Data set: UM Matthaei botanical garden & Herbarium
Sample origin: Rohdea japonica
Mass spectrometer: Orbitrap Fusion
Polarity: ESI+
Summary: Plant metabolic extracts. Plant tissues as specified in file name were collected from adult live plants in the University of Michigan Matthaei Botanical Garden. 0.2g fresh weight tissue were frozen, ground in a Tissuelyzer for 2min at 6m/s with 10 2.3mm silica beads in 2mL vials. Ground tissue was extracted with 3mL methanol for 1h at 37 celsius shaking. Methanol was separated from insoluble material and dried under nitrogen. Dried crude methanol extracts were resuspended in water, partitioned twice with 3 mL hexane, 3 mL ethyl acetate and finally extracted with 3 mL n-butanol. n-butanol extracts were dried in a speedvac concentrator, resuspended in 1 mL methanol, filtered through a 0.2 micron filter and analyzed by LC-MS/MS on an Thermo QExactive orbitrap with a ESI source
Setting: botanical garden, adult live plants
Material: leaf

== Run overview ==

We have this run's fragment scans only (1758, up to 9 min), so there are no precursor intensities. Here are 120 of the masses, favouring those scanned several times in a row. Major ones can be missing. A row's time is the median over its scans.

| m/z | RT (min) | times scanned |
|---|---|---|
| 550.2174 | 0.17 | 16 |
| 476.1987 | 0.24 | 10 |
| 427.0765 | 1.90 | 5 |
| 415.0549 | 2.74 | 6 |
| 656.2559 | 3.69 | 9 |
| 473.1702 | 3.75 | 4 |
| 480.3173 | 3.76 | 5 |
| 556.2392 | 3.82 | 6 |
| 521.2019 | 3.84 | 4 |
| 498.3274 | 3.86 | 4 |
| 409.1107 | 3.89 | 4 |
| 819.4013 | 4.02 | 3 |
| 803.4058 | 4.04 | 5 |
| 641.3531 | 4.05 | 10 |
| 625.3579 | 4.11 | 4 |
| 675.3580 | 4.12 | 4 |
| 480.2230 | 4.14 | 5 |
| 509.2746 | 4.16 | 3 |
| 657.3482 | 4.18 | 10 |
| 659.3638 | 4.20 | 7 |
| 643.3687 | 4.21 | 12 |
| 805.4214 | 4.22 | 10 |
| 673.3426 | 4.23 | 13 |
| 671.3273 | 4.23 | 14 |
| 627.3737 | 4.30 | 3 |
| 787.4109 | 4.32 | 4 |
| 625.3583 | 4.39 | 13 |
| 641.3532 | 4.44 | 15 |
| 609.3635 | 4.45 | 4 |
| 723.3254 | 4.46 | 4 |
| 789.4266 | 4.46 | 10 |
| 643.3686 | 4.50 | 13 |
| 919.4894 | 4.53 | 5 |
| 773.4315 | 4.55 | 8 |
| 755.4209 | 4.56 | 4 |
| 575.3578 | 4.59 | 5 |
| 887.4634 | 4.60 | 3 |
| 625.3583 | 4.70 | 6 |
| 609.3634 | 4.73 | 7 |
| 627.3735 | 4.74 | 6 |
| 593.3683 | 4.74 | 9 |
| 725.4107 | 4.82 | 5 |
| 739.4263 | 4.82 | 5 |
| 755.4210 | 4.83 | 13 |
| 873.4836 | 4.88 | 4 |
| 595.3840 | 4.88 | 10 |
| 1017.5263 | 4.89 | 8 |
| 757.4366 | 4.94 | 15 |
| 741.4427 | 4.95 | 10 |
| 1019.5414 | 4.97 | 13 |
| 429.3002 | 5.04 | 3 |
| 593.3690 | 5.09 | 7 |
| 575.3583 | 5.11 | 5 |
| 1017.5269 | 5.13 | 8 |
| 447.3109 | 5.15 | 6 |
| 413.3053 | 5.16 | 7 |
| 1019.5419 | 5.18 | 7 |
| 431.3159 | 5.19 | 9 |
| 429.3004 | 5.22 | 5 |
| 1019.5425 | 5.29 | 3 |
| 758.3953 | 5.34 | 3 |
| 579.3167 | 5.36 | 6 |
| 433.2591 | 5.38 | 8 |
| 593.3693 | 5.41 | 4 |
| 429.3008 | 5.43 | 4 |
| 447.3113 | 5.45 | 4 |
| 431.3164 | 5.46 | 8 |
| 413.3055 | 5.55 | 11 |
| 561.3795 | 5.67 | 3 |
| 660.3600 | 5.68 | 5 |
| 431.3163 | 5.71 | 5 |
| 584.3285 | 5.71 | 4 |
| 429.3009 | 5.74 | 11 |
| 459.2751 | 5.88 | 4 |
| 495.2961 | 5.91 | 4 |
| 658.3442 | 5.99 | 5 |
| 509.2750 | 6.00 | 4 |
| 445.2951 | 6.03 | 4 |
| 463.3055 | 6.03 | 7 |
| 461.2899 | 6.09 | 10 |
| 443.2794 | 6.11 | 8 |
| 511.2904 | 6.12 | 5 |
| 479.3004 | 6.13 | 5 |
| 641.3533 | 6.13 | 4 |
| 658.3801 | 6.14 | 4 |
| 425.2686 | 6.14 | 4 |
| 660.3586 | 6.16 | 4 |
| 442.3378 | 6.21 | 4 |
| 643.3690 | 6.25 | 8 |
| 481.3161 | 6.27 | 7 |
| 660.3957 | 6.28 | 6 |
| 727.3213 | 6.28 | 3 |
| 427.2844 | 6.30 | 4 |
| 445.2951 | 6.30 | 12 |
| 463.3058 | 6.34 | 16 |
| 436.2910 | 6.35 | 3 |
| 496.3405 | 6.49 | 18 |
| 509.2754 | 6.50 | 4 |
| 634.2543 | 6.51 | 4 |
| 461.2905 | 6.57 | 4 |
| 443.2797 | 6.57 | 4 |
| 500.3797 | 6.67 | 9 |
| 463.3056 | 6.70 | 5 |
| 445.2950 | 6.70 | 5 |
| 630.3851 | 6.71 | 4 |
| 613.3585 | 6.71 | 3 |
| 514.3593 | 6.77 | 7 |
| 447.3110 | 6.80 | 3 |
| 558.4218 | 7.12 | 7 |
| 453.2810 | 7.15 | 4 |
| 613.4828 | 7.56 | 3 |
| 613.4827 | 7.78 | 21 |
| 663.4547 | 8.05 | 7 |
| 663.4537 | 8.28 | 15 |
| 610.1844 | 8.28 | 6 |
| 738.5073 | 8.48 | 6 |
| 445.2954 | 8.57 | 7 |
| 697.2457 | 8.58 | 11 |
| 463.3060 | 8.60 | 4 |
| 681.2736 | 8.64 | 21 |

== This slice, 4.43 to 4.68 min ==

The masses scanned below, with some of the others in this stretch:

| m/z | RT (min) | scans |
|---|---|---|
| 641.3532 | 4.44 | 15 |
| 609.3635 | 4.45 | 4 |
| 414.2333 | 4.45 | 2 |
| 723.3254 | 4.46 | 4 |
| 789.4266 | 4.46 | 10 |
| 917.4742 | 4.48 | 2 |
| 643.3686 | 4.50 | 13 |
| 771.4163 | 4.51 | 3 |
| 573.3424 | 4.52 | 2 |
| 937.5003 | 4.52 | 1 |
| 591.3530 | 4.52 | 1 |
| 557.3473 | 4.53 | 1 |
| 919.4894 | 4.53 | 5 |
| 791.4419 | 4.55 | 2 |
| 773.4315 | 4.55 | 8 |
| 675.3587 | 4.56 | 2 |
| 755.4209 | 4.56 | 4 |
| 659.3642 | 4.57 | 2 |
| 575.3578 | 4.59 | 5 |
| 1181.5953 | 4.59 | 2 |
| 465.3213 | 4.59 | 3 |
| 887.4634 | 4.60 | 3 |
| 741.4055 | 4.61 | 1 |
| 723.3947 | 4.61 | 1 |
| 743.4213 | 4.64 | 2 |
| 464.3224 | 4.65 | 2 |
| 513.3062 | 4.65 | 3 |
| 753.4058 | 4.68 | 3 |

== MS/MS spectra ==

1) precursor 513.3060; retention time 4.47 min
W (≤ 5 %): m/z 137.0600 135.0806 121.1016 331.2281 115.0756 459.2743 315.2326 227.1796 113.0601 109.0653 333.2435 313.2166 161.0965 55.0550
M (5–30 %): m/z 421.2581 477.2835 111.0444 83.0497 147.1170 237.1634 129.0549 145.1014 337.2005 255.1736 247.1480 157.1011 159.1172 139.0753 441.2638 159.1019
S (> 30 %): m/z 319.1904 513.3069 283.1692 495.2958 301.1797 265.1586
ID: Ion C27H45O9+, likely [M+H]+ of C27H44O9; structure open.
Fragment ions: 513.3069 C27H45O9+ precursor | 495.2958 C27H43O8+ (H2O lost) | 477.2835 C27H41O7+ (2 H2O lost) | 441.2638 C27H37O5+ | 421.2581 C24H37O6+ (C3H8O3 lost) | 337.2005 C19H29O5+ | 319.1904 C19H27O4+ | 265.1586 C19H21O+ | 255.1736 C18H23O+ | 247.1480 C19H19+ | 237.1634 C18H21+ | 159.1172 C12H15+ | 159.1019 C8H15O3+ | 157.1011 C12H13+ | 147.1170 C11H15+ | 145.1014 C11H13+ | 139.0753 C8H11O2+ | 137.0600 C8H9O2+ | 129.0549 C6H9O3+ | 111.0444 C6H7O2+ | 83.0497 C5H7O+
Candidates for C27H44O9 [M+H]+, with the chance of each: CC(O)(CO)CCC(O)C(C)(O)C1CCC2(O)C3=CC(=O)C4(O)CC(O)C(O)CC4(C)C3CCC12C (0.14) | 11alpha,20,24-trihydroxyecdysone, CC(C)(O)C(O)CC(O)C(C)(O)C1CCC2(O)C3=CC(=O)C4CC(O)C(O)CC4(C)C3C(O)CC12C (0.13) | CC(C)(O)C(O)CC(O)C(C)(O)C1CCC2(O)C3=CC(=O)C4(O)CC(O)C(O)CC4(C)C3CCC12C (0.03) | other (0.70)

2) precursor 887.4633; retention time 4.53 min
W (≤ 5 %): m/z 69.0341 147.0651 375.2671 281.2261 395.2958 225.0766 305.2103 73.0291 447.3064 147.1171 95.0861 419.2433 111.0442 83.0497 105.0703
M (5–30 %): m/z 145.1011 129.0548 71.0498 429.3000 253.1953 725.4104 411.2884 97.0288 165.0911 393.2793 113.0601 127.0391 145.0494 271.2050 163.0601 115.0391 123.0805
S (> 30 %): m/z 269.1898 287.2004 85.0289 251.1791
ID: Ion C44H71O18+, likely [M+H]+ of C44H70O18; structure open. Class: Steroids and steroid derivatives.
Fragment ions: 725.4104 C38H61O13+ | 429.3000 C27H41O4+ | 411.2884 C27H39O3+ | 395.2958 C27H39O2+ | 393.2793 C27H37O2+ | 287.2004 C19H27O2+ | 281.2261 C21H29+ | 271.2050 C19H27O+ | 269.1898 C19H25O+ | 253.1953 C19H25+ | 251.1791 C19H23+ | 225.0766 C11H13O5+ | 165.0911 C10H13O2+ | 163.0601 C6H11O5+ | 147.0651 C6H11O4+ | 145.1011 C11H13+ | 145.0494 C6H9O4+ | 129.0548 C6H9O3+ | 127.0391 C6H7O3+ | 123.0805 C8H11O+ | 115.0391 C5H7O3+ | 113.0601 C6H9O2+ | 97.0288 C5H5O2+ | 85.0289 C4H5O2+ | 71.0498 C4H7O+ | 69.0341 C4H5O+

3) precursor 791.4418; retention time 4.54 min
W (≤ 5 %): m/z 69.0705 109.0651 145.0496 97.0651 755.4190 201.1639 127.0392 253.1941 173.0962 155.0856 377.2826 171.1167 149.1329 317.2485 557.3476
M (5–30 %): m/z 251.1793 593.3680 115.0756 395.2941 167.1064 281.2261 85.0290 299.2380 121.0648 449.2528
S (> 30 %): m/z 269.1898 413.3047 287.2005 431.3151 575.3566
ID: [M+H]+ of C39H66O16; probably CC(CCC1(O)OC2CC3C4CCC5(O)CC(OC6OC(CO)C(O)C(O)C6O)C(O)CC5(C)C4CCC3(C)C2C1C)COC1OC(CO)C(O)C(O)C1O or a near isomer. Class: Steroids and steroid derivatives.
Fragment ions: 593.3680 C33H53O9+ | 449.2528 C25H37O7+ | 431.3151 C27H43O4+ | 413.3047 C27H41O3+ | 395.2941 C27H39O2+ | 299.2380 C21H31O+ | 287.2005 C19H27O2+ | 281.2261 C21H29+ | 269.1898 C19H25O+ | 251.1793 C19H23+ | 167.1064 C10H15O2+ | 121.0648 C8H9O+ | 115.0756 C6H11O2+ | 85.0290 C4H5O2+ | 69.0705 C5H9+

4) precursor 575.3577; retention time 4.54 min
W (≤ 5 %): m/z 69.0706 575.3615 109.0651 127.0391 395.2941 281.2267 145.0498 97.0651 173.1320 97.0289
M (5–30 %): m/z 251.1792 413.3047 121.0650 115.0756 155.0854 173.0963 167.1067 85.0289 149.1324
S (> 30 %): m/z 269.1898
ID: Composition C33H51O8+; not identified further. Class: Steroids and steroid derivatives.
Fragment ions: 575.3615 C33H51O8+ precursor | 413.3047 C27H41O3+ | 269.1898 C19H25O+ | 251.1792 C19H23+ | 173.0963 C12H13O+ | 167.1067 C10H15O2+ | 155.0854 C12H11+ | 149.1324 C11H17+ | 121.0650 C8H9O+ | 115.0756 C6H11O2+ | 85.0289 C4H5O2+ | 69.0706 C5H9+

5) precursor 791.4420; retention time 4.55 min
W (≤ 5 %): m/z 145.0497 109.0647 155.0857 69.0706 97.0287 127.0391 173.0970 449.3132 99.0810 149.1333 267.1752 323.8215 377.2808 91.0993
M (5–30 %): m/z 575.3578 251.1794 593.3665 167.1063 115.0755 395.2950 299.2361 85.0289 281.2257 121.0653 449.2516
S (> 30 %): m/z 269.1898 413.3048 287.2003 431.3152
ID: [M+H]+ of C39H66O16; probably CC(CCC1(O)OC2CC3C4CCC5(O)CC(OC6OC(CO)C(O)C(O)C6O)C(O)CC5(C)C4CCC3(C)C2C1C)COC1OC(CO)C(O)C(O)C1O or a near isomer. Class: Steroids and steroid derivatives.
Fragment ions: 431.3152 C27H43O4+ | 413.3048 C27H41O3+ | 395.2950 C27H39O2+ | 287.2003 C19H27O2+ | 281.2257 C21H29+ | 269.1898 C19H25O+ | 251.1794 C19H23+ | 167.1063 C10H15O2+ | 145.0497 C6H9O4+ | 121.0653 C8H9O+ | 115.0755 C6H11O2+ | 85.0289 C4H5O2+

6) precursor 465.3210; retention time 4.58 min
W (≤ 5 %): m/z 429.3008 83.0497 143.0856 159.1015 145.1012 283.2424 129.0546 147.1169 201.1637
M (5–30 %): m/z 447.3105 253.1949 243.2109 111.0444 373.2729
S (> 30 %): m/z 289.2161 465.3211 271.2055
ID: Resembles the [M+H]+ spectrum of Chlorogenin (CC1CCC2(OC1)OC1CC3C4CC(O)C5CC(O)CCC5(C)C4CCC3(C)C1C2C, m/z 433.3312); the precursor differs by +O2. Likely C27H44O6, observed as [M+H]+. The link is tentative.
Fragment ions: 465.3211 C27H45O6+ precursor | 447.3105 C27H43O5+ (H2O lost) | 429.3008 C27H41O4+ (2 H2O lost) | 289.2161 C19H29O2+ | 283.2424 C21H31+ | 271.2055 C19H27O+ | 253.1949 C19H25+

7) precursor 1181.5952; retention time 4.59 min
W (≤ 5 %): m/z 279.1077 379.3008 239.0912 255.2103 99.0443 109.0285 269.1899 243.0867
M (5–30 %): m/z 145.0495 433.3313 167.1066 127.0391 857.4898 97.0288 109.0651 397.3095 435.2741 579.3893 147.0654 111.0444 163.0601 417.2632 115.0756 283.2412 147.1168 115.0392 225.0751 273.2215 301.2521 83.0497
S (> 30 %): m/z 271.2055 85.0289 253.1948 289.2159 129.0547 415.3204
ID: Tentatively CC(CCC1(O)OC2CC3C4CC=C5CC(OC6OC(CO)C(OC7OC(C)C(O)C(O)C7O)C(OC7OCC(O)C(O)C7O)C6OC6OC(C)C(O)C(O)C6O)CCC5(C)C4CCC3(C)C2C1C)COC1OC(CO)C(O)C(O)C1O or a related isomer (C56H92O26, [M+H]+). Class: Steroids and steroid derivatives.
Fragment ions: 857.4898 C44H73O16+ | 435.2741 C25H39O6+ | 433.3313 C27H45O4+ | 417.2632 C25H37O5+ | 415.3204 C27H43O3+ | 397.3095 C27H41O2+ | 379.3008 C27H39O+ | 301.2521 C21H33O+ | 289.2159 C19H29O2+ | 279.1077 C11H19O8+ | 273.2215 C19H29O+ | 271.2055 C19H27O+ | 255.2103 C19H27+ | 253.1948 C19H25+ | 239.0912 C12H15O5+ | 225.0751 C11H13O5+ | 167.1066 C10H15O2+ | 163.0601 C6H11O5+ | 147.1168 C11H15+ | 147.0654 C6H11O4+ | 145.0495 C6H9O4+ | 129.0547 C6H9O3+ | 127.0391 C6H7O3+ | 115.0756 C6H11O2+ | 115.0392 C5H7O3+ | 111.0444 C6H7O2+ | 109.0651 C7H9O+ | 109.0285 C6H5O2+ | 99.0443 C5H7O2+ | 97.0288 C5H5O2+ | 85.0289 C4H5O2+ | 83.0497 C5H7O+

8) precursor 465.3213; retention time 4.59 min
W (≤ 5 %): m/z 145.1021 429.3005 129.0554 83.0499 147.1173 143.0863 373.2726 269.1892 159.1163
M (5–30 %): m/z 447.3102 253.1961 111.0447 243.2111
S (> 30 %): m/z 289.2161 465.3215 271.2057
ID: Ion C27H45O6+, likely [M+H]+ of C27H44O6; structure open.
Fragment ions: 465.3215 C27H45O6+ precursor | 447.3102 C27H43O5+ (H2O lost) | 429.3005 C27H41O4+ (2 H2O lost) | 289.2161 C19H29O2+ | 271.2057 C19H27O+ | 253.1961 C19H25+ | 243.2111 C18H27+ | 145.1021 C11H13+ | 111.0447 C6H7O2+

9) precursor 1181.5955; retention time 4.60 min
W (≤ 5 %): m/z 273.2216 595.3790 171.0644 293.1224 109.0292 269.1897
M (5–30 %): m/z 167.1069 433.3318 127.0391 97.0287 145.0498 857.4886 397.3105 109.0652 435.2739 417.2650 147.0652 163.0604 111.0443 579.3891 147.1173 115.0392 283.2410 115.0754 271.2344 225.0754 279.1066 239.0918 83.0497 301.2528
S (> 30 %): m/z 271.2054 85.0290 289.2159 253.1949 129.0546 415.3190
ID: Tentatively CC(CCC1(O)OC2CC3C4CC=C5CC(OC6OC(CO)C(OC7OC(C)C(O)C(O)C7O)C(OC7OCC(O)C(O)C7O)C6OC6OC(C)C(O)C(O)C6O)CCC5(C)C4CCC3(C)C2C1C)COC1OC(CO)C(O)C(O)C1O or a related isomer (C56H92O26, [M+H]+). Class: Steroids and steroid derivatives.
Fragment ions: 857.4886 C44H73O16+ | 435.2739 C25H39O6+ | 433.3318 C27H45O4+ | 417.2650 C25H37O5+ | 397.3105 C27H41O2+ | 301.2528 C21H33O+ | 293.1224 C12H21O8+ | 289.2159 C19H29O2+ | 279.1066 C11H19O8+ | 273.2216 C19H29O+ | 271.2054 C19H27O+ | 253.1949 C19H25+ | 239.0918 C12H15O5+ | 225.0754 C11H13O5+ | 171.0644 C8H11O4+ | 167.1069 C10H15O2+ | 163.0604 C6H11O5+ | 147.1173 C11H15+ | 147.0652 C6H11O4+ | 145.0498 C6H9O4+ | 129.0546 C6H9O3+ | 127.0391 C6H7O3+ | 115.0754 C6H11O2+ | 115.0392 C5H7O3+ | 111.0443 C6H7O2+ | 109.0652 C7H9O+ | 109.0292 C6H5O2+ | 97.0287 C5H5O2+ | 85.0290 C4H5O2+ | 83.0497 C5H7O+

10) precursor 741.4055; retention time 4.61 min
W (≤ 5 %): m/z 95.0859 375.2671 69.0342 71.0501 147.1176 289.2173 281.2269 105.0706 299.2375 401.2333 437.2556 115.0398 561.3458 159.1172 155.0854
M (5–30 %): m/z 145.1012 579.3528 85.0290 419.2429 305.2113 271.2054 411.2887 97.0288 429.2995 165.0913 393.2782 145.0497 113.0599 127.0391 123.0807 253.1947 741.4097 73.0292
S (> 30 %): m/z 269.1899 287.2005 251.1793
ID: Ion C38H61O14+, likely [M+H]+ of C38H60O14; structure open. Class: Steroids and steroid derivatives.
Fragment ions: 741.4097 C38H61O14+ precursor | 579.3528 C32H51O9+ | 429.2995 C27H41O4+ | 419.2429 C24H35O6+ | 411.2887 C27H39O3+ | 393.2782 C27H37O2+ | 305.2113 C19H29O3+ | 287.2005 C19H27O2+ | 271.2054 C19H27O+ | 269.1899 C19H25O+ | 253.1947 C19H25+ | 251.1793 C19H23+ | 165.0913 C10H13O2+ | 145.1012 C11H13+ | 145.0497 C6H9O4+ | 127.0391 C6H7O3+ | 123.0807 C8H11O+ | 113.0599 C6H9O2+ | 97.0288 C5H5O2+ | 95.0859 C7H11+ | 85.0290 C4H5O2+ | 73.0292 C3H5O2+ | 69.0342 C4H5O+

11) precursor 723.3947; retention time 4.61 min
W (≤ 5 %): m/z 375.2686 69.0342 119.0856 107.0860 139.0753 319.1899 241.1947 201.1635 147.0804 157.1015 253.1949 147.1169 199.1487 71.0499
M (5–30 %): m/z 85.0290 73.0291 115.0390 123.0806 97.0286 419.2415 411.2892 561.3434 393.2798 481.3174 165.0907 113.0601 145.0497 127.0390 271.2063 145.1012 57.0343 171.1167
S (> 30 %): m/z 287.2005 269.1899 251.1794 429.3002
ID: Appears at about the same time as scan 10, and together they fit one molecule, C38H60O14, as [M+H]+ there and [M+H-H2O]+ here. So this ion is probably C38H59O13+.
Fragment ions: 561.3434 C32H49O8+ | 481.3174 C27H45O7+ | 429.3002 C27H41O4+ | 411.2892 C27H39O3+ | 393.2798 C27H37O2+ | 375.2686 C27H35O+ | 319.1899 C19H27O4+ | 287.2005 C19H27O2+ | 271.2063 C19H27O+ | 269.1899 C19H25O+ | 251.1794 C19H23+ | 241.1947 C18H25+ | 171.1167 C13H15+ | 165.0907 C10H13O2+ | 145.1012 C11H13+ | 145.0497 C6H9O4+ | 139.0753 C8H11O2+ | 127.0390 C6H7O3+ | 123.0806 C8H11O+ | 119.0856 C9H11+ | 115.0390 C5H7O3+ | 113.0601 C6H9O2+ | 107.0860 C8H11+ | 97.0286 C5H5O2+ | 85.0290 C4H5O2+ | 73.0291 C3H5O2+ | 69.0342 C4H5O+ | 57.0343 C3H5O+

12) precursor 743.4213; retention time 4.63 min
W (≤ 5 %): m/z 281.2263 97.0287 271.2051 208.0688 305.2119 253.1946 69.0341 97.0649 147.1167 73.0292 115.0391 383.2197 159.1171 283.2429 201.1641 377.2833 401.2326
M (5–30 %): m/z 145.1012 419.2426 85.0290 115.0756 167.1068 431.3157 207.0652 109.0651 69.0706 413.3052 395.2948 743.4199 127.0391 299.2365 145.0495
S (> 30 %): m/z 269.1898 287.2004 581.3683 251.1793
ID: Ion C38H63O14+, likely [M+H]+ of C38H62O14; structure open. Class: Steroids and steroid derivatives.
Fragment ions: 743.4199 C38H63O14+ precursor | 581.3683 C32H53O9+ | 431.3157 C27H43O4+ | 419.2426 C24H35O6+ | 413.3052 C27H41O3+ | 395.2948 C27H39O2+ | 305.2119 C19H29O3+ | 299.2365 C21H31O+ | 287.2004 C19H27O2+ | 281.2263 C21H29+ | 271.2051 C19H27O+ | 269.1898 C19H25O+ | 251.1793 C19H23+ | 207.0652 C11H11O4+ | 167.1068 C10H15O2+ | 145.1012 C11H13+ | 145.0495 C6H9O4+ | 127.0391 C6H7O3+ | 115.0756 C6H11O2+ | 109.0651 C7H9O+ | 97.0287 C5H5O2+ | 85.0290 C4H5O2+ | 69.0706 C5H9+

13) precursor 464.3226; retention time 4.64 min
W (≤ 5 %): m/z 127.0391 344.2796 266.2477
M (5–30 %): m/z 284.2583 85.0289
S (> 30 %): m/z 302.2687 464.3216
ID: Composition C23H46NO8+; not identified further.
Fragment ions: 464.3216 C23H46NO8+ precursor | 302.2687 C17H36NO3+ | 284.2583 C17H34NO2+ | 85.0289 C4H5O2+

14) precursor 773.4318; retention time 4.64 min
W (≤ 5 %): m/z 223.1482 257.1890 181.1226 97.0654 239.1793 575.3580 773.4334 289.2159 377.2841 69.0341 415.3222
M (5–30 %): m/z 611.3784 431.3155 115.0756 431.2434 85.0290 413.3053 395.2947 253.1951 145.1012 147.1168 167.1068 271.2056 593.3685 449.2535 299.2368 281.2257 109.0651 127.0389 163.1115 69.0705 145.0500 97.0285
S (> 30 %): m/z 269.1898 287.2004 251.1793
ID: Ion C39H65O15+, likely [M+H]+ of C39H64O15; structure open. Class: Steroids and steroid derivatives.
Fragment ions: 773.4334 C39H65O15+ precursor | 611.3784 C33H55O10+ | 593.3685 C33H53O9+ | 449.2535 C25H37O7+ | 431.3155 C27H43O4+ | 431.2434 C25H35O6+ | 413.3053 C27H41O3+ | 395.2947 C27H39O2+ | 299.2368 C21H31O+ | 287.2004 C19H27O2+ | 281.2257 C21H29+ | 271.2056 C19H27O+ | 269.1898 C19H25O+ | 253.1951 C19H25+ | 251.1793 C19H23+ | 223.1482 C17H19+ | 181.1226 C11H17O2+ | 167.1068 C10H15O2+ | 163.1115 C11H15O+ | 147.1168 C11H15+ | 145.1012 C11H13+ | 145.0500 C6H9O4+ | 127.0389 C6H7O3+ | 115.0756 C6H11O2+ | 109.0651 C7H9O+ | 97.0654 C6H9O+ | 97.0285 C5H5O2+ | 85.0290 C4H5O2+ | 69.0705 C5H9+

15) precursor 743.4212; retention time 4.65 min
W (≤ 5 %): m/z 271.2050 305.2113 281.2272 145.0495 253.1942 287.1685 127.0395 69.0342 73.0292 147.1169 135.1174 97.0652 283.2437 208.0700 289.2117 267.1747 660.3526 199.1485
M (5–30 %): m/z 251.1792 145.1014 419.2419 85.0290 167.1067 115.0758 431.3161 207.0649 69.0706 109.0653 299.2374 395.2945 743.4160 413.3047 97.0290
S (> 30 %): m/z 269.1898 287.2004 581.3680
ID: Ion C38H63O14+, likely [M+H]+ of C38H62O14; structure open. Class: Steroids and steroid derivatives.
Fragment ions: 743.4160 C38H63O14+ precursor | 581.3680 C32H53O9+ | 431.3161 C27H43O4+ | 419.2419 C24H35O6+ | 413.3047 C27H41O3+ | 395.2945 C27H39O2+ | 305.2113 C19H29O3+ | 299.2374 C21H31O+ | 287.2004 C19H27O2+ | 281.2272 C21H29+ | 271.2050 C19H27O+ | 269.1898 C19H25O+ | 251.1792 C19H23+ | 207.0649 C11H11O4+ | 167.1067 C10H15O2+ | 145.1014 C11H13+ | 145.0495 C6H9O4+ | 115.0758 C6H11O2+ | 109.0653 C7H9O+ | 97.0290 C5H5O2+ | 85.0290 C4H5O2+ | 69.0706 C5H9+

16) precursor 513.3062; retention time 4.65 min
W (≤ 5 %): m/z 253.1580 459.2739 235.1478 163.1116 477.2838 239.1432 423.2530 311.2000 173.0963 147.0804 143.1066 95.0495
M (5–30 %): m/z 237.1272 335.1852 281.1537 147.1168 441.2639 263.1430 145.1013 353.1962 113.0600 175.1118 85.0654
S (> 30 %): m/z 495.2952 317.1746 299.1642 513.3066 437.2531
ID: Ion C27H45O9+, likely [M+H]+ of C27H44O9; structure open. Class: Steroids and steroid derivatives.
Fragment ions: 513.3066 C27H45O9+ precursor | 495.2952 C27H43O8+ (H2O lost) | 459.2739 C27H39O6+ (3 H2O lost) | 441.2639 C27H37O5+ | 437.2531 C24H37O7+ (C3H8O2 lost) | 353.1962 C19H29O6+ | 335.1852 C19H27O5+ | 281.1537 C19H21O2+ | 263.1430 C19H19O+ | 253.1580 C18H21O+ | 237.1272 C17H17O+ | 235.1478 C18H19+ | 175.1118 C12H15O+ | 147.1168 C11H15+ | 145.1013 C11H13+ | 113.0600 C6H9O2+ | 85.0654 C5H9O+

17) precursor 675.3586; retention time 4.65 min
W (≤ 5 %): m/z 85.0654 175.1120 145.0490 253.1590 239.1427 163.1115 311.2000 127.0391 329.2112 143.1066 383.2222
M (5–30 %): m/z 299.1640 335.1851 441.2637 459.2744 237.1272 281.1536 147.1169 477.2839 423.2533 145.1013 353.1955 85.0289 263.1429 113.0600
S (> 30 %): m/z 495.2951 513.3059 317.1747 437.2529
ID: Ion C33H55O14+, likely [M+H]+ of C33H54O14; structure open. Class: Steroids and steroid derivatives.
Fragment ions: 513.3059 C27H45O9+ | 495.2951 C27H43O8+ | 477.2839 C27H41O7+ | 437.2529 C24H37O7+ | 353.1955 C19H29O6+ | 335.1851 C19H27O5+ | 317.1747 C19H25O4+ | 299.1640 C19H23O3+ | 281.1536 C19H21O2+ | 263.1429 C19H19O+ | 237.1272 C17H17O+ | 175.1120 C12H15O+ | 147.1169 C11H15+ | 145.1013 C11H13+ | 145.0490 C6H9O4+ | 113.0600 C6H9O2+ | 85.0654 C5H9O+ | 85.0289 C4H5O2+

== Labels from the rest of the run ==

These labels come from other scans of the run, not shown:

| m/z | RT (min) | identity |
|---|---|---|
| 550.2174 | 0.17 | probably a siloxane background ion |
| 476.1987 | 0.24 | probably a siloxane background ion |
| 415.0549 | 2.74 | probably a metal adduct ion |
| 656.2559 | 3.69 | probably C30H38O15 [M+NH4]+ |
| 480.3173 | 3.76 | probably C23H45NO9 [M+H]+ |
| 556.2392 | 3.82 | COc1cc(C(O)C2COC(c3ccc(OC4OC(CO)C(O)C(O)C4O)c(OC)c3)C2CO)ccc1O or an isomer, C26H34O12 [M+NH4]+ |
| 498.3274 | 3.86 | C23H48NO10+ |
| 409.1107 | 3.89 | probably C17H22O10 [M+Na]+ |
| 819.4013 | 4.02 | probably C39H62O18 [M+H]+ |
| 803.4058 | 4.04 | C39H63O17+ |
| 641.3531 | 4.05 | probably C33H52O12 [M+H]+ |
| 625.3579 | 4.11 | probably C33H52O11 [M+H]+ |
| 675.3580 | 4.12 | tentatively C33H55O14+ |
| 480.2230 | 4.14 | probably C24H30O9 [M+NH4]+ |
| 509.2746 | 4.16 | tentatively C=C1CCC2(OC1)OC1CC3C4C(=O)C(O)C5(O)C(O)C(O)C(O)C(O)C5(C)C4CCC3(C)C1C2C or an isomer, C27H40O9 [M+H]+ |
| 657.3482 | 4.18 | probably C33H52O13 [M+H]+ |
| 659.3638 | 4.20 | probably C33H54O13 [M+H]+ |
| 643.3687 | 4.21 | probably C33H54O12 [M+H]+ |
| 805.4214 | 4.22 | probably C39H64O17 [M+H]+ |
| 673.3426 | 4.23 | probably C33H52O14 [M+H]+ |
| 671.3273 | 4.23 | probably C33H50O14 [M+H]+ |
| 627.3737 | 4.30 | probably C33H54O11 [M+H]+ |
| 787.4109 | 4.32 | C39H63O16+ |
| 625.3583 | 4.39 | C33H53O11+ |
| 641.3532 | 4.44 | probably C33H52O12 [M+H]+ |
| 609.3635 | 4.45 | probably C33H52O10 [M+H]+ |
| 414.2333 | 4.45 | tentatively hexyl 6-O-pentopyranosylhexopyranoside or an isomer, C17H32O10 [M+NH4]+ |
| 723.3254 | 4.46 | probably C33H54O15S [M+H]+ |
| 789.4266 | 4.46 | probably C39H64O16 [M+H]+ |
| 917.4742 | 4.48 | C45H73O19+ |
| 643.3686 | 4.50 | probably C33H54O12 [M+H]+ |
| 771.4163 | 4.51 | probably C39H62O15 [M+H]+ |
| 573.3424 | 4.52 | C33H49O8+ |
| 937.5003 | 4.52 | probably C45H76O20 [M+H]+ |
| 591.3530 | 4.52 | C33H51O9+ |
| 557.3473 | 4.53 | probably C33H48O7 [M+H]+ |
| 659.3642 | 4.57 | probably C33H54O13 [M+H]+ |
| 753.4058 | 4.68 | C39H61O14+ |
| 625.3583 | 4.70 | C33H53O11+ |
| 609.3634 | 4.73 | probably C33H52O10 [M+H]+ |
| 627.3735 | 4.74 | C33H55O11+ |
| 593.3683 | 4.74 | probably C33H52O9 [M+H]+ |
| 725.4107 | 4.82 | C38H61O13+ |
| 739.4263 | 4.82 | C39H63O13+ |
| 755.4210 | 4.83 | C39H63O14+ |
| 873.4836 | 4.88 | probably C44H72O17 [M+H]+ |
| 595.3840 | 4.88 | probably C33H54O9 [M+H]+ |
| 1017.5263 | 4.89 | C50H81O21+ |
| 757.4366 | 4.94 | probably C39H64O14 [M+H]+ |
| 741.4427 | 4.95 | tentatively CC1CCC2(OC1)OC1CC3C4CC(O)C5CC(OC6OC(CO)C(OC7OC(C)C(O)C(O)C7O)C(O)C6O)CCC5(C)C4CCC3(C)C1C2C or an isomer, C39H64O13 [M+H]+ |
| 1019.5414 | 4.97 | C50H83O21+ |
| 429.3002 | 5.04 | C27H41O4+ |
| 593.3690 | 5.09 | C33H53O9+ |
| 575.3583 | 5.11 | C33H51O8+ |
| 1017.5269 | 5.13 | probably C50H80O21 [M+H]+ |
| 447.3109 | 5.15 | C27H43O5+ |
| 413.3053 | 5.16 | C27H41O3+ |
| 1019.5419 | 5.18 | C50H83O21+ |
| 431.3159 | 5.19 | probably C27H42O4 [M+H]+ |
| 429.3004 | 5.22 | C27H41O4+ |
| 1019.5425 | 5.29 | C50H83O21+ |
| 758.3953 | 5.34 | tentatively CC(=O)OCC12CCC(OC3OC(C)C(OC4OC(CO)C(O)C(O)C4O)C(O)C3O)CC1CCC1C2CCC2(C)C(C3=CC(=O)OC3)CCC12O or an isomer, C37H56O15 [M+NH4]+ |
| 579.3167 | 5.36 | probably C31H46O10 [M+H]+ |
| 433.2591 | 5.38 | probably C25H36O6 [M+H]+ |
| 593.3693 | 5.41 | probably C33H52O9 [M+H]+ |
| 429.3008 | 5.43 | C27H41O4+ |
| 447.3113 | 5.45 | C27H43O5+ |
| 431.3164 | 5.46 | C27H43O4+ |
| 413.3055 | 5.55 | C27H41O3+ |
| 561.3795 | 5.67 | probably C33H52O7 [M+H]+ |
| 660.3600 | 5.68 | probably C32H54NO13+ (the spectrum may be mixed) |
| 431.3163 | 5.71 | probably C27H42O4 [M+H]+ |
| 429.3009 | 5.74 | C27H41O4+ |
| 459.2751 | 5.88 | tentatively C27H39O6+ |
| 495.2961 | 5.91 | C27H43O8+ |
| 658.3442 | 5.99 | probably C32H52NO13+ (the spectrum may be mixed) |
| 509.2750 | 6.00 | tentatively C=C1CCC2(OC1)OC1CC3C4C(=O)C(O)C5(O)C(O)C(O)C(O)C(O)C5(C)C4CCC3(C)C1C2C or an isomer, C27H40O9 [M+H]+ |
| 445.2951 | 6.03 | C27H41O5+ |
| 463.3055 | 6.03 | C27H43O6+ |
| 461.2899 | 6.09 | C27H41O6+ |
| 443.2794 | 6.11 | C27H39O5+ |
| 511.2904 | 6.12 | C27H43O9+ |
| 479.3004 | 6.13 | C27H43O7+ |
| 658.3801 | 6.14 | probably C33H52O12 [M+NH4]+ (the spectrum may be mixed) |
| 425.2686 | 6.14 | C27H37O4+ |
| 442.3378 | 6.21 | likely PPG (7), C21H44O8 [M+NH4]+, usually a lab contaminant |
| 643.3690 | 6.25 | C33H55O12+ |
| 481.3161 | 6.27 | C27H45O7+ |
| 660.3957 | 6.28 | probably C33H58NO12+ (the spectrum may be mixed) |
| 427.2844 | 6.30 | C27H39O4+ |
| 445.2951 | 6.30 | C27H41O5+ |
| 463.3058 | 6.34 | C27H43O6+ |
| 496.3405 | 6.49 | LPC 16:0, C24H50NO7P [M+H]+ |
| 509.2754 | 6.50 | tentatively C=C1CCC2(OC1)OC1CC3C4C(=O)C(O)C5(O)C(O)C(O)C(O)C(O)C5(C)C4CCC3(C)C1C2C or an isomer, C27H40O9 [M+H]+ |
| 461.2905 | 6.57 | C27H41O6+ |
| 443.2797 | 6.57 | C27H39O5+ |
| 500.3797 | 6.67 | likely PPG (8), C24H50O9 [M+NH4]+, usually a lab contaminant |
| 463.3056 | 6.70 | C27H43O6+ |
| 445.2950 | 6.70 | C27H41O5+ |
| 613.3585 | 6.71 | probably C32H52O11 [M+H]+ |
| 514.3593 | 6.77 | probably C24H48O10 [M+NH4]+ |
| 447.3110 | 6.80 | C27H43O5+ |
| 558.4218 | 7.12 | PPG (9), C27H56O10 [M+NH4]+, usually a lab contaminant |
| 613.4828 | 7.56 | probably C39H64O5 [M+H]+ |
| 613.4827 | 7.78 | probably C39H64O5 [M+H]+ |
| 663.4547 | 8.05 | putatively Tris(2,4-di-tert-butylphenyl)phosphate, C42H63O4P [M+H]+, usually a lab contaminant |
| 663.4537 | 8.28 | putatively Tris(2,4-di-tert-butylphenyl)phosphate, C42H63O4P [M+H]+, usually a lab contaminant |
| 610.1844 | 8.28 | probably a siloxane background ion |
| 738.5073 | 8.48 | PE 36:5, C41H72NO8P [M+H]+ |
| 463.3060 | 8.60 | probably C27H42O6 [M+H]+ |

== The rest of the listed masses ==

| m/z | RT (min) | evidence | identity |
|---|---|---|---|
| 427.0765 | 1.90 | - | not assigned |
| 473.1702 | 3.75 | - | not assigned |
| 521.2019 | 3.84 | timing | probably [M+H-H2O]+ of the molecule that gives 556.2392 (C26H34O12) |
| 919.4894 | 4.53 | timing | probably [M+H-H2O]+ of the molecule that gives 937.5003 (C45H76O20) |
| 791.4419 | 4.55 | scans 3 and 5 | likely CC(CCC1(O)OC2CC3C4CCC5(O)CC(OC6OC(CO)C(O)C(O)C6O)C(O)CC5(C)C4CCC3(C)C2C1C)COC1OC(CO)C(O)C(O)C1O or an isomer, C39H66O16 [M+H]+ |
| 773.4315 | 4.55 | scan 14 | probably C39H64O15 [M+H]+ |
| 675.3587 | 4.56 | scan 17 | probably C33H54O14 [M+H]+ |
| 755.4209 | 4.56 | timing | probably [M+H-2H2O]+ of the molecule that gives 791.4419 (C39H66O16) |
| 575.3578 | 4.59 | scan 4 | C33H51O8+ |
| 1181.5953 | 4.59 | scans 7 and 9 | tentatively CC(CCC1(O)OC2CC3C4CC=C5CC(OC6OC(CO)C(OC7OC(C)C(O)C(O)C7O)C(OC7OCC(O)C(O)C7O)C6OC6OC(C)C(O)C(O)C6O)CCC5(C)C4CCC3(C)C2C1C)COC1OC(CO)C(O)C(O)C1O or an isomer, C56H92O26 [M+H]+ |
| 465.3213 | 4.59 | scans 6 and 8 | probably C27H44O6 [M+H]+ |
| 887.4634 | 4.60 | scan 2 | probably C44H70O18 [M+H]+ |
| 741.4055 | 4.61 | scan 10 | probably C38H60O14 [M+H]+ |
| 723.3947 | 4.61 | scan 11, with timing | probably [M+H-H2O]+ of the molecule that gives 741.4055 (C38H60O14) |
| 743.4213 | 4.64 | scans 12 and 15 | probably C38H62O14 [M+H]+ |
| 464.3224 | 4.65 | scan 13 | C23H46NO8+ |
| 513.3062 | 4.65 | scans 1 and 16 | probably C27H44O9 [M+H]+ |
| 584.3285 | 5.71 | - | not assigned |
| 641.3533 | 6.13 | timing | probably [M+H]+ of the molecule that gives 658.3801 (C33H52O12) |
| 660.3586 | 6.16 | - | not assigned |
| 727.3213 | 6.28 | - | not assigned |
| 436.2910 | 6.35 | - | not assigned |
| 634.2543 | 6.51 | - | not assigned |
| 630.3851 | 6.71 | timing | probably [M+NH4]+ of the molecule that gives 613.3585 (C32H52O11) |
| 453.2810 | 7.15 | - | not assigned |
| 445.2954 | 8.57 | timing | probably [M+H-H2O]+ of the molecule that gives 463.3060 (C27H42O6) |
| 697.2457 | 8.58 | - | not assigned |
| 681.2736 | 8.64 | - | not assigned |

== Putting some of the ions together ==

- At 3.82 min, 2 masses probably come from one molecule, COc1cc(C(O)C2COC(c3ccc(OC4OC(CO)C(O)C(O)C4O)c(OC)c3)C2CO)ccc1O or an isomer (C26H34O12): 556.2392 [M+NH4]+ and 521.2019 [M+H-H2O]+.
- At 4.52 min, 2 masses probably come from one molecule, C45H76O20: 937.5003 [M+H]+ and 919.4894 [M+H-H2O]+.
- At 4.55 min, 2 masses probably come from one molecule, likely CC(CCC1(O)OC2CC3C4CCC5(O)CC(OC6OC(CO)C(O)C(O)C6O)C(O)CC5(C)C4CCC3(C)C2C1C)COC1OC(CO)C(O)C(O)C1O or an isomer (C39H66O16): 791.4419 [M+H]+ and 755.4209 [M+H-2H2O]+.
- At 4.61 min, 2 masses probably come from one molecule, C38H60O14: 741.4055 [M+H]+ and 723.3947 [M+H-H2O]+.
- At 6.14 min, 2 masses probably come from one molecule, C33H52O12: 658.3801 [M+NH4]+ and 641.3533 [M+H]+.
- At 6.71 min, 2 masses probably come from one molecule, C32H52O11: 613.3585 [M+H]+ and 630.3851 [M+NH4]+.
- At 8.60 min, 2 masses probably come from one molecule, C27H42O6: 463.3060 [M+H]+ and 445.2954 [M+H-H2O]+.